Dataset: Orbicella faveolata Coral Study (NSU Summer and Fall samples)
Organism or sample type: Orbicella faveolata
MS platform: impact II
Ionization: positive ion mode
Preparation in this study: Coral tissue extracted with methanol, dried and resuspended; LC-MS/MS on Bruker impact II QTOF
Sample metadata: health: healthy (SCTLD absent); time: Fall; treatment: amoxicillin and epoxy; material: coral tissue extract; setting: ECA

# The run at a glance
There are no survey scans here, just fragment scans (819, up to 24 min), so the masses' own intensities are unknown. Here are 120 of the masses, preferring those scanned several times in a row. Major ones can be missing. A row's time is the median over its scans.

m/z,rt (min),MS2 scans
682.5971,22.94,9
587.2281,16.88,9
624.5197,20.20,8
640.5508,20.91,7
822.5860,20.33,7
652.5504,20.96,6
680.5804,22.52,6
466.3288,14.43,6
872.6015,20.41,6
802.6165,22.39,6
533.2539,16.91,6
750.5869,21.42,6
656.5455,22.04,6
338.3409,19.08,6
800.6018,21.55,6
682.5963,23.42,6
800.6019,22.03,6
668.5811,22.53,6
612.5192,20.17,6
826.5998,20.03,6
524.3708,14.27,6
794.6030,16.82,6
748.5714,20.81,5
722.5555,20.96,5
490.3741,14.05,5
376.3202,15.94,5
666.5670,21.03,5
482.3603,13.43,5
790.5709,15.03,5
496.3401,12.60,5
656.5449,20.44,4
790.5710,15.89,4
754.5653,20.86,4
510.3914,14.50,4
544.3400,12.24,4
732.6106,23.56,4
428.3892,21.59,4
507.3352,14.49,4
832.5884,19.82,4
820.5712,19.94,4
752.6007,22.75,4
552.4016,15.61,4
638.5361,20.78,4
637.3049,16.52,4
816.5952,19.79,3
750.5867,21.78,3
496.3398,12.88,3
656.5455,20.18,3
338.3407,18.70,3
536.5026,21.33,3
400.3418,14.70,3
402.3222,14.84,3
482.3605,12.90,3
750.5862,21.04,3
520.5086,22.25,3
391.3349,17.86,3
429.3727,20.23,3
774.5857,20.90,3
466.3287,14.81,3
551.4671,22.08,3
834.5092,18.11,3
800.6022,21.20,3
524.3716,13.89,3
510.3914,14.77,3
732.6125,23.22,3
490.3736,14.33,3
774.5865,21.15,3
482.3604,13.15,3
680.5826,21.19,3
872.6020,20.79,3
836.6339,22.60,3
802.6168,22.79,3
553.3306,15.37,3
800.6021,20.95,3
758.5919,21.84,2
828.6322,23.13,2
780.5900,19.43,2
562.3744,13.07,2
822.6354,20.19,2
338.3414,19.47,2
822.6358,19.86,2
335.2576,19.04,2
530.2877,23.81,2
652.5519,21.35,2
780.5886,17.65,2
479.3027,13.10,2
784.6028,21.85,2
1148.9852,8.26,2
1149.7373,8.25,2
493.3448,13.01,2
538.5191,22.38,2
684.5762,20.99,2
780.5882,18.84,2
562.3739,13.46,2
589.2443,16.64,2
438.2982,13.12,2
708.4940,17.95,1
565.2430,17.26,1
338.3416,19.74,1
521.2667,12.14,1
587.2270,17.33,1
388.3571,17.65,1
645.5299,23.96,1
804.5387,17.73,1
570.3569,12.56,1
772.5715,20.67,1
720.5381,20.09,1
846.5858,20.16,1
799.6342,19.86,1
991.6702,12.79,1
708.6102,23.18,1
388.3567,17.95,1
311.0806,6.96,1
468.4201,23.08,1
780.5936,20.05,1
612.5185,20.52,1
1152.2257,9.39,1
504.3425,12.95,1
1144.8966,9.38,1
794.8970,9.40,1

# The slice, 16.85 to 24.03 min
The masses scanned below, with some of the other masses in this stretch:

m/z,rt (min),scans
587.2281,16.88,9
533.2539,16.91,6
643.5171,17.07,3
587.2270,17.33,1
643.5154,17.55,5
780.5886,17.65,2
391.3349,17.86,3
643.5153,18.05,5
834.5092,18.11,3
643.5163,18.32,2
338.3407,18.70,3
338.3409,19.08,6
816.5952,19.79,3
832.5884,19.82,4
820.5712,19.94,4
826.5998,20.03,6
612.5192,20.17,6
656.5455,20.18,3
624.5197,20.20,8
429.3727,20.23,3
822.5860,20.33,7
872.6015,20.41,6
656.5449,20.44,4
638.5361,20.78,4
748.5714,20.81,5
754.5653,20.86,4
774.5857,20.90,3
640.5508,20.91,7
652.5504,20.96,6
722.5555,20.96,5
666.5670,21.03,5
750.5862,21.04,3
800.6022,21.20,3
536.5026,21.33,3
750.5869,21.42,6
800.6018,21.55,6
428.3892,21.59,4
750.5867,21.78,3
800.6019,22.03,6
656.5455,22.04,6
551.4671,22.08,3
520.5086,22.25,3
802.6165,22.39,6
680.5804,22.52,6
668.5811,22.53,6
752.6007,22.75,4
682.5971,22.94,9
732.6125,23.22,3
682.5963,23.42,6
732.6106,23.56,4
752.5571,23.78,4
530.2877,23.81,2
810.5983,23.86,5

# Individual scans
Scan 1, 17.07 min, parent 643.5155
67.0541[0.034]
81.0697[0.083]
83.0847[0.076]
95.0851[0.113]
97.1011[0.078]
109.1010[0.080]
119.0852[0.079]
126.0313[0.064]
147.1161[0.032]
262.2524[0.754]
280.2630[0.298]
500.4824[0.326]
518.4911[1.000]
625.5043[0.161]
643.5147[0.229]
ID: C36H72N2O5P+; most likely C36H71N2O5P as [M+H]+. No structure assigned.
Peak formulas, by exact mass: 81.0697 = C6H9+; 83.0847 = C6H11+; 95.0851 = C7H11+; 97.1011 = C7H13+; 109.1010 = C8H13+; 119.0852 = C9H11+; 126.0313 = C2H9NO3P+; 262.2524 = C18H32N+; 280.2630 = C18H34NO+; 500.4824 = C34H62NO+; 518.4911 = C34H64NO2+; 625.5043 = C36H70N2O4P+; 643.5147 = precursor
Structure candidates for C36H71N2O5P [M+H]+, most likely first: CCCCCCCCCC=CCCC=CC(O)C(COP(=O)(O)CCN)NC(=O)CCCCCCCCCCCCCCC 0.57; none of these 0.43

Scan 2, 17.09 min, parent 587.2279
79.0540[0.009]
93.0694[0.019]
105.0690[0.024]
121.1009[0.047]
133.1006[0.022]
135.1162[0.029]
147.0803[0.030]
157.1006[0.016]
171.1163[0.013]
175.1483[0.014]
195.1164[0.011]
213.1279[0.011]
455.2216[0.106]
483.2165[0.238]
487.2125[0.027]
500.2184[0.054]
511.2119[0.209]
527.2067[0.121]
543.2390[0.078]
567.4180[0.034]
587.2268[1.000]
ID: Ion formula probably C35H31N4O5+. A better scan would help confirm this.
Peak formulas, by exact mass: 93.0694 = C7H9+; 105.0690 = C8H9+; 121.1009 = C9H13+; 133.1006 = C10H13+; 135.1162 = C10H15+; 147.0803 = C10H11O+; 157.1006 = C12H13+; 171.1163 = C13H15+; 175.1483 = C13H19+; 195.1164 = C15H15+; 213.1279 = C15H17O+; 487.2125 = C31H27N4O2+; 511.2119 = C33H27N4O2+; 527.2067 = C33H27N4O3+; 543.2390 = C34H31N4O3+; 587.2268 = precursor
Structure candidates for C35H30N4O5 [M+H]+, most likely first: C=CC1=C(C)c2cc3[nH]c(c(C=CC(=O)O)c3C)c3c4nc(cc5[nH]c(cc1n2)c(C)c5C=C)C(C)=C4C(=O)C3C(=O)OC 0.27; none of these 0.73

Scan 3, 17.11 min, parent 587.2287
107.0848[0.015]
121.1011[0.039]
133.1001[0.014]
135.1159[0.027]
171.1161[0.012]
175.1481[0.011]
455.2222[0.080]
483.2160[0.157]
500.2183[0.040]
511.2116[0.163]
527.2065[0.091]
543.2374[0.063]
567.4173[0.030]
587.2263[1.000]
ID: Ion formula probably C35H31N4O5+. A better scan would help confirm this.
Peak formulas, by exact mass: 107.0848 = C8H11+; 121.1011 = C9H13+; 135.1159 = C10H15+; 171.1161 = C13H15+; 175.1481 = C13H19+; 511.2116 = C33H27N4O2+; 527.2065 = C33H27N4O3+; 543.2374 = C34H31N4O3+; 587.2263 = precursor
Structure candidates for C35H30N4O5 [M+H]+, most likely first: C=CC1=C(C)c2cc3[nH]c(c(C=CC(=O)O)c3C)c3c4nc(cc5[nH]c(cc1n2)c(C)c5C=C)C(C)=C4C(=O)C3C(=O)OC 0.27; none of these 0.73

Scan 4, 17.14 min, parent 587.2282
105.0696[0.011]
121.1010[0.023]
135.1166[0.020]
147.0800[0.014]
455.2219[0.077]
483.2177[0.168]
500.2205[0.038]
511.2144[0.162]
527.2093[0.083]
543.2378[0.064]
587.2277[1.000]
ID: Ion formula probably C35H31N4O5+. A better scan would help confirm this.

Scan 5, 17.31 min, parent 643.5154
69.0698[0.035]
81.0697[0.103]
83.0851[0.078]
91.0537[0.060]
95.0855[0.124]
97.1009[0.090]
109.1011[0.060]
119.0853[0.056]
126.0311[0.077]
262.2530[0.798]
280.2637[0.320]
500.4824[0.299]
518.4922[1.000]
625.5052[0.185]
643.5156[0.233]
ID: C36H72N2O5P+; most likely C36H71N2O5P as [M+H]+. No structure assigned.
Peak formulas, by exact mass: 81.0697 = C6H9+; 83.0851 = C6H11+; 91.0537 = C7H7+; 95.0855 = C7H11+; 97.1009 = C7H13+; 109.1011 = C8H13+; 119.0853 = C9H11+; 126.0311 = C2H9NO3P+; 262.2530 = C18H32N+; 280.2637 = C18H34NO+; 500.4824 = C34H62NO+; 518.4922 = C34H64NO2+; 625.5052 = C36H70N2O4P+; 643.5156 = precursor
Structure candidates for C36H71N2O5P [M+H]+, most likely first: CCCCCCCCCC=CCCC=CC(O)C(COP(=O)(O)CCN)NC(=O)CCCCCCCCCCCCCCC 0.57; none of these 0.43

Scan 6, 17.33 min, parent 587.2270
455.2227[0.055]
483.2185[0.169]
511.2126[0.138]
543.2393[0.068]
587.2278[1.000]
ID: Ion formula probably C25H40NaO14+. A better scan would help confirm this.
Peak formulas, by exact mass: 483.2185 = C22H36NaO10+; 511.2126 = C23H36NaO11+; 543.2393 = C24H40NaO12+; 587.2278 = precursor

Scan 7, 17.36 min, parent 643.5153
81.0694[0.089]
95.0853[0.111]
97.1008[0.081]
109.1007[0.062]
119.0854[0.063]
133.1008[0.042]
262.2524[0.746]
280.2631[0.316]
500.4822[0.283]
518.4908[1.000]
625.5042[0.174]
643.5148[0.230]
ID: C36H72N2O5P+; most likely C36H71N2O5P as [M+H]+. No structure assigned.
Peak formulas, by exact mass: 81.0694 = C6H9+; 95.0853 = C7H11+; 97.1008 = C7H13+; 109.1007 = C8H13+; 119.0854 = C9H11+; 133.1008 = C10H13+; 262.2524 = C18H32N+; 280.2631 = C18H34NO+; 500.4822 = C34H62NO+; 518.4908 = C34H64NO2+; 625.5042 = C36H70N2O4P+; 643.5148 = precursor
Structure candidates for C36H71N2O5P [M+H]+, most likely first: CCCCCCCCCC=CCCC=CC(O)C(COP(=O)(O)CCN)NC(=O)CCCCCCCCCCCCCCC 0.57; none of these 0.43

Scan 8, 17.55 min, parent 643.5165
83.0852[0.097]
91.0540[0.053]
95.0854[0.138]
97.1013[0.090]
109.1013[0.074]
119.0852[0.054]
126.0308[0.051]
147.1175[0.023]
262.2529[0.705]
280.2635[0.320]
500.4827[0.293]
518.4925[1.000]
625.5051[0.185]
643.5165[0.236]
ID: C36H72N2O5P+; most likely C36H71N2O5P as [M+H]+. No structure assigned.
Peak formulas, by exact mass: 83.0852 = C6H11+; 91.0540 = C7H7+; 95.0854 = C7H11+; 97.1013 = C7H13+; 109.1013 = C8H13+; 119.0852 = C9H11+; 126.0308 = C2H9NO3P+; 262.2529 = C18H32N+; 280.2635 = C18H34NO+; 500.4827 = C34H62NO+; 518.4925 = C34H64NO2+; 625.5051 = C36H70N2O4P+; 643.5165 = precursor
Structure candidates for C36H71N2O5P [M+H]+, most likely first: CCCCCCCCCC=CCCC=CC(O)C(COP(=O)(O)CCN)NC(=O)CCCCCCCCCCCCCCC 0.57; none of these 0.43

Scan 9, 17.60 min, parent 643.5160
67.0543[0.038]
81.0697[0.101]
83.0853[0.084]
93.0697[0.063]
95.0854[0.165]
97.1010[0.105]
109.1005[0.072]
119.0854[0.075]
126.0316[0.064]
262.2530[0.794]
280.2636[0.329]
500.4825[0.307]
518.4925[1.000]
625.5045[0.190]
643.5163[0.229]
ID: C36H72N2O5P+; most likely C36H71N2O5P as [M+H]+. No structure assigned.
Peak formulas, by exact mass: 81.0697 = C6H9+; 83.0853 = C6H11+; 93.0697 = C7H9+; 95.0854 = C7H11+; 97.1010 = C7H13+; 109.1005 = C8H13+; 119.0854 = C9H11+; 126.0316 = C2H9NO3P+; 262.2530 = C18H32N+; 280.2636 = C18H34NO+; 500.4825 = C34H62NO+; 518.4925 = C34H64NO2+; 625.5045 = C36H70N2O4P+; 643.5163 = precursor
Structure candidates for C36H71N2O5P [M+H]+, most likely first: CCCCCCCCCC=CCCC=CC(O)C(COP(=O)(O)CCN)NC(=O)CCCCCCCCCCCCCCC 0.57; none of these 0.43

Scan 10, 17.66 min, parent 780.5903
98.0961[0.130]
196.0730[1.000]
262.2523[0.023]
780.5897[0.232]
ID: Ion formula probably C45H83NO7P+.
Peak formulas, by exact mass: 98.0961 = C6H12N+; 196.0730 = C6H15NO4P+; 780.5897 = precursor

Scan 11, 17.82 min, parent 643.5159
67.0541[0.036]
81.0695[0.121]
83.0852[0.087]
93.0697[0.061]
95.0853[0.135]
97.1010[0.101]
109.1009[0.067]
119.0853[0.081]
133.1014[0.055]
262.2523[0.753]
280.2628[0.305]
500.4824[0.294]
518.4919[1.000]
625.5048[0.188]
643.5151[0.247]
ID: C36H72N2O5P+; most likely C36H71N2O5P as [M+H]+. No structure assigned.
Peak formulas, by exact mass: 81.0695 = C6H9+; 83.0852 = C6H11+; 93.0697 = C7H9+; 95.0853 = C7H11+; 97.1010 = C7H13+; 109.1009 = C8H13+; 119.0853 = C9H11+; 133.1014 = C10H13+; 262.2523 = C18H32N+; 280.2628 = C18H34NO+; 500.4824 = C34H62NO+; 518.4919 = C34H64NO2+; 625.5048 = C36H70N2O4P+; 643.5151 = precursor
Structure candidates for C36H71N2O5P [M+H]+, most likely first: CCCCCCCCCC=CCCC=CC(O)C(COP(=O)(O)CCN)NC(=O)CCCCCCCCCCCCCCC 0.57; none of these 0.43

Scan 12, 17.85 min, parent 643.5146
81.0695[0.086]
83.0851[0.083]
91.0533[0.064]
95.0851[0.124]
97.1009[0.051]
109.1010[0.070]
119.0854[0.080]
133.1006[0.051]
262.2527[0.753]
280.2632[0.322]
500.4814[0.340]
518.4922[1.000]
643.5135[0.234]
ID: C36H72N2O5P+; most likely C36H71N2O5P as [M+H]+. No structure assigned.
Peak formulas, by exact mass: 81.0695 = C6H9+; 83.0851 = C6H11+; 91.0533 = C7H7+; 95.0851 = C7H11+; 97.1009 = C7H13+; 109.1010 = C8H13+; 119.0854 = C9H11+; 133.1006 = C10H13+; 262.2527 = C18H32N+; 280.2632 = C18H34NO+; 500.4814 = C34H62NO+; 518.4922 = C34H64NO2+; 643.5135 = precursor
Structure candidates for C36H71N2O5P [M+H]+, most likely first: CCCCCCCCCC=CCCC=CC(O)C(COP(=O)(O)CCN)NC(=O)CCCCCCCCCCCCCCC 0.57; none of these 0.43

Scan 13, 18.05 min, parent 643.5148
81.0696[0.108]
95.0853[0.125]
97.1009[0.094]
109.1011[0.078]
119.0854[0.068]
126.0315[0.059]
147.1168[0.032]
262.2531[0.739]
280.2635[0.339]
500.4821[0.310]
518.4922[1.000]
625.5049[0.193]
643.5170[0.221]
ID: C36H72N2O5P+; most likely C36H71N2O5P as [M+H]+. No structure assigned.
Peak formulas, by exact mass: 81.0696 = C6H9+; 95.0853 = C7H11+; 97.1009 = C7H13+; 109.1011 = C8H13+; 119.0854 = C9H11+; 126.0315 = C2H9NO3P+; 262.2531 = C18H32N+; 280.2635 = C18H34NO+; 500.4821 = C34H62NO+; 518.4922 = C34H64NO2+; 625.5049 = C36H70N2O4P+; 643.5170 = precursor
Structure candidates for C36H71N2O5P [M+H]+, most likely first: CCCCCCCCCC=CCCC=CC(O)C(COP(=O)(O)CCN)NC(=O)CCCCCCCCCCCCCCC 0.57; none of these 0.43

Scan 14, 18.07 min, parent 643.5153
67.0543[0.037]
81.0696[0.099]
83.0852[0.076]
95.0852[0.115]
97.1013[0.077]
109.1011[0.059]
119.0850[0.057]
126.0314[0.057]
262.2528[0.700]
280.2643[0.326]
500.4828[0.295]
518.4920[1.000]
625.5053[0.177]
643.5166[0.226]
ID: C36H72N2O5P+; most likely C36H71N2O5P as [M+H]+. No structure assigned.
Peak formulas, by exact mass: 81.0696 = C6H9+; 83.0852 = C6H11+; 95.0852 = C7H11+; 97.1013 = C7H13+; 109.1011 = C8H13+; 119.0850 = C9H11+; 126.0314 = C2H9NO3P+; 262.2528 = C18H32N+; 280.2643 = C18H34NO+; 500.4828 = C34H62NO+; 518.4920 = C34H64NO2+; 625.5053 = C36H70N2O4P+; 643.5166 = precursor
Structure candidates for C36H71N2O5P [M+H]+, most likely first: CCCCCCCCCC=CCCC=CC(O)C(COP(=O)(O)CCN)NC(=O)CCCCCCCCCCCCCCC 0.57; none of these 0.43

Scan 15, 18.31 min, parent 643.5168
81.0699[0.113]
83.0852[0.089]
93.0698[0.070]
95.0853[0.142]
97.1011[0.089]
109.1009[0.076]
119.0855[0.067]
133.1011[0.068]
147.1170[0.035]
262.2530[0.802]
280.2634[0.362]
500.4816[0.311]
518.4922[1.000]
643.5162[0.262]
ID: C36H72N2O5P+; most likely C36H71N2O5P as [M+H]+. No structure assigned.
Peak formulas, by exact mass: 81.0699 = C6H9+; 83.0852 = C6H11+; 93.0698 = C7H9+; 95.0853 = C7H11+; 97.1011 = C7H13+; 109.1009 = C8H13+; 119.0855 = C9H11+; 133.1011 = C10H13+; 262.2530 = C18H32N+; 280.2634 = C18H34NO+; 500.4816 = C34H62NO+; 518.4922 = C34H64NO2+; 643.5162 = precursor
Structure candidates for C36H71N2O5P [M+H]+, most likely first: CCCCCCCCCC=CCCC=CC(O)C(COP(=O)(O)CCN)NC(=O)CCCCCCCCCCCCCCC 0.57; none of these 0.43

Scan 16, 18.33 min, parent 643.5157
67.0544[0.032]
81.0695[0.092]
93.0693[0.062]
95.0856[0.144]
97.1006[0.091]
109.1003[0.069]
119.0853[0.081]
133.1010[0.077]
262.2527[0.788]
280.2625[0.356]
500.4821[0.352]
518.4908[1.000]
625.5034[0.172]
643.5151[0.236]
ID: C36H72N2O5P+; most likely C36H71N2O5P as [M+H]+. No structure assigned.
Peak formulas, by exact mass: 81.0695 = C6H9+; 93.0693 = C7H9+; 95.0856 = C7H11+; 97.1006 = C7H13+; 109.1003 = C8H13+; 119.0853 = C9H11+; 133.1010 = C10H13+; 262.2527 = C18H32N+; 280.2625 = C18H34NO+; 500.4821 = C34H62NO+; 518.4908 = C34H64NO2+; 643.5151 = precursor
Structure candidates for C36H71N2O5P [M+H]+, most likely first: CCCCCCCCCC=CCCC=CC(O)C(COP(=O)(O)CCN)NC(=O)CCCCCCCCCCCCCCC 0.57; none of these 0.43

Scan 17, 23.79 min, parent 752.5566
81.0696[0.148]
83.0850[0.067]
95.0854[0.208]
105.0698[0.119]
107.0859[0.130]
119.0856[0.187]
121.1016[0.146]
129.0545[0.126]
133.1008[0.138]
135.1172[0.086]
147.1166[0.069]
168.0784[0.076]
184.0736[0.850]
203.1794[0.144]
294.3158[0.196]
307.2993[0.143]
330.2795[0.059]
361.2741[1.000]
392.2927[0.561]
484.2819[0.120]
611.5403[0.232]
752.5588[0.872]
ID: Ion formula C43H79NO7P+; adduct and structure open. Likely class: Glycerophospholipids.
Peak formulas, by exact mass: 81.0696 = C6H9+; 83.0850 = C6H11+; 95.0854 = C7H11+; 105.0698 = C8H9+; 107.0859 = C8H11+; 119.0856 = C9H11+; 121.1016 = C9H13+; 129.0545 = C6H9O3+; 133.1008 = C10H13+; 135.1172 = C10H15+; 147.1166 = C11H15+; 168.0784 = C5H15NO3P+; 203.1794 = C15H23+; 294.3158 = C20H40N+; 307.2993 = C21H39O+; 330.2795 = C22H36NO+; 361.2741 = C23H37O3+; 392.2927 = C20H43NO4P+; 484.2819 = C25H43NO6P+; 611.5403 = C41H71O3+; 752.5588 = precursor

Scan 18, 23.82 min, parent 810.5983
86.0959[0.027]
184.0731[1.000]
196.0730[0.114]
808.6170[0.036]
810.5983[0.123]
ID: C46H85NO8P+; most likely C46H84NO8P as [M+H]+. No structure assigned. Likely class: Glycerophospholipids.
Peak formulas, by exact mass: 196.0730 = C6H15NO4P+; 810.5983 = precursor

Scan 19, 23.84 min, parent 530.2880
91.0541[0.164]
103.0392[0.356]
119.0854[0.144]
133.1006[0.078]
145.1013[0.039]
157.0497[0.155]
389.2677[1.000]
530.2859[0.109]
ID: Ion formula C26H45NO8P+; adduct and structure open.
Peak formulas, by exact mass: 91.0541 = C7H7+; 103.0392 = C4H7O3+; 119.0854 = C9H11+; 133.1006 = C10H13+; 157.0497 = C7H9O4+; 389.2677 = C24H37O4+; 530.2859 = precursor

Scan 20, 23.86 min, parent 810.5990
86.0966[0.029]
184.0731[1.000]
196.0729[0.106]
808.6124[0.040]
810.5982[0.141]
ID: C46H85NO8P+; most likely C46H84NO8P as [M+H]+. No structure assigned. Likely class: Glycerophospholipids.
Peak formulas, by exact mass: 196.0729 = C6H15NO4P+; 810.5982 = precursor

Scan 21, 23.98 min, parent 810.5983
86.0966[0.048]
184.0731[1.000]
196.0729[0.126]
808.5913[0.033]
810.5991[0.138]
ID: C46H85NO8P+; most likely C46H84NO8P as [M+H]+. No structure assigned. Likely class: Glycerophospholipids.
Peak formulas, by exact mass: 86.0966 = C5H12N+; 196.0729 = C6H15NO4P+; 810.5991 = precursor

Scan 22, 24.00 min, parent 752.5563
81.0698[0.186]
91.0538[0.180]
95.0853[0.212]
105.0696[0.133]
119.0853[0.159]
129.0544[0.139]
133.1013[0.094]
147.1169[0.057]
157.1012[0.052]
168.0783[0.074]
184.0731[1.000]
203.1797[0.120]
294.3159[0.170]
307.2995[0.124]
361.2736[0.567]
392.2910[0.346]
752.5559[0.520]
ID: Ion formula C43H79NO7P+; adduct and structure open.
Peak formulas, by exact mass: 81.0698 = C6H9+; 91.0538 = C7H7+; 95.0853 = C7H11+; 105.0696 = C8H9+; 119.0853 = C9H11+; 129.0544 = C6H9O3+; 133.1013 = C10H13+; 147.1169 = C11H15+; 157.1012 = C12H13+; 168.0783 = C5H15NO3P+; 203.1797 = C15H23+; 294.3159 = C20H40N+; 307.2995 = C21H39O+; 361.2736 = C23H37O3+; 392.2910 = C20H43NO4P+; 752.5559 = precursor

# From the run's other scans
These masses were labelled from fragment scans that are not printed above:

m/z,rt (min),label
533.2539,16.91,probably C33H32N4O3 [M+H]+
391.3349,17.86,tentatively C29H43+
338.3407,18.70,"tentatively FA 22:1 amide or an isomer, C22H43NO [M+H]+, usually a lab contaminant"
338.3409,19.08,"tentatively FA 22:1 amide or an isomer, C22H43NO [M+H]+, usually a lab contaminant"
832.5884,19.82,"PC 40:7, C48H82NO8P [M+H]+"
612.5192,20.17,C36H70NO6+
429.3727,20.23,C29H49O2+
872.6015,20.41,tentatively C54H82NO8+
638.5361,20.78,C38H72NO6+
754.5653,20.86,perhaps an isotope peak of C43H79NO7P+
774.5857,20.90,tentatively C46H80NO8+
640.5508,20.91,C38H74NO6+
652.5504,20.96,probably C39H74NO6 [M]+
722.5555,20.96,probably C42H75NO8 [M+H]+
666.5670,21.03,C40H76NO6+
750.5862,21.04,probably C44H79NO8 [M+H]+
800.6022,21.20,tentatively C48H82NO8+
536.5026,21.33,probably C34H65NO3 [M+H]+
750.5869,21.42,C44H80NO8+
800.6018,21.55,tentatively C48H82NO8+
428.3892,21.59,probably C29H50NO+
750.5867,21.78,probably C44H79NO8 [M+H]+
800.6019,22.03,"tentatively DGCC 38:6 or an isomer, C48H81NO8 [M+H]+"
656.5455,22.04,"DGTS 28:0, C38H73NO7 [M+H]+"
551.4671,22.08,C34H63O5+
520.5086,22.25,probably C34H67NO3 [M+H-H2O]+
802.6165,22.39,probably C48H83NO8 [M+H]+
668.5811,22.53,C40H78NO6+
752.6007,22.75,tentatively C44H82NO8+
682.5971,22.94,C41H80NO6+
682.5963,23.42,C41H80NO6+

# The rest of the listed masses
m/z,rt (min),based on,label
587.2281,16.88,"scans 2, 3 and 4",tentatively C35H31N4O5+
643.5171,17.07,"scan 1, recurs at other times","probably C36H71N2O5P [M+H]+ (perhaps background, or a peak's tail)"
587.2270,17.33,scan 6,tentatively C25H40NaO14+
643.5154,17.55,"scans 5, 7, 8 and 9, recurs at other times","probably C36H71N2O5P [M+H]+ (perhaps background, or a peak's tail)"
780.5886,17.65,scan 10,tentatively C45H83NO7P+
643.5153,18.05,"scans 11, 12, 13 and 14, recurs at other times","probably C36H71N2O5P [M+H]+ (perhaps background, or a peak's tail)"
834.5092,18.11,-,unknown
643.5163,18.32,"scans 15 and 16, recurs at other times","probably C36H71N2O5P [M+H]+ (perhaps background, or a peak's tail)"
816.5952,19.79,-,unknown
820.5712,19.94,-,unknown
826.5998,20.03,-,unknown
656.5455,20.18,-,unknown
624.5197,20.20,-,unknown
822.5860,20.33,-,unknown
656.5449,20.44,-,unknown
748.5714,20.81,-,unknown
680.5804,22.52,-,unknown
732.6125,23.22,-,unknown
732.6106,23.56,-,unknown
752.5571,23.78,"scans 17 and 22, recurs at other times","C43H79NO7P+ (perhaps background, or a peak's tail)"
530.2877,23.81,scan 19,C26H45NO8P+
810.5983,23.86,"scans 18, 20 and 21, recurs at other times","probably C46H84NO8P [M+H]+ (perhaps background, or a peak's tail)"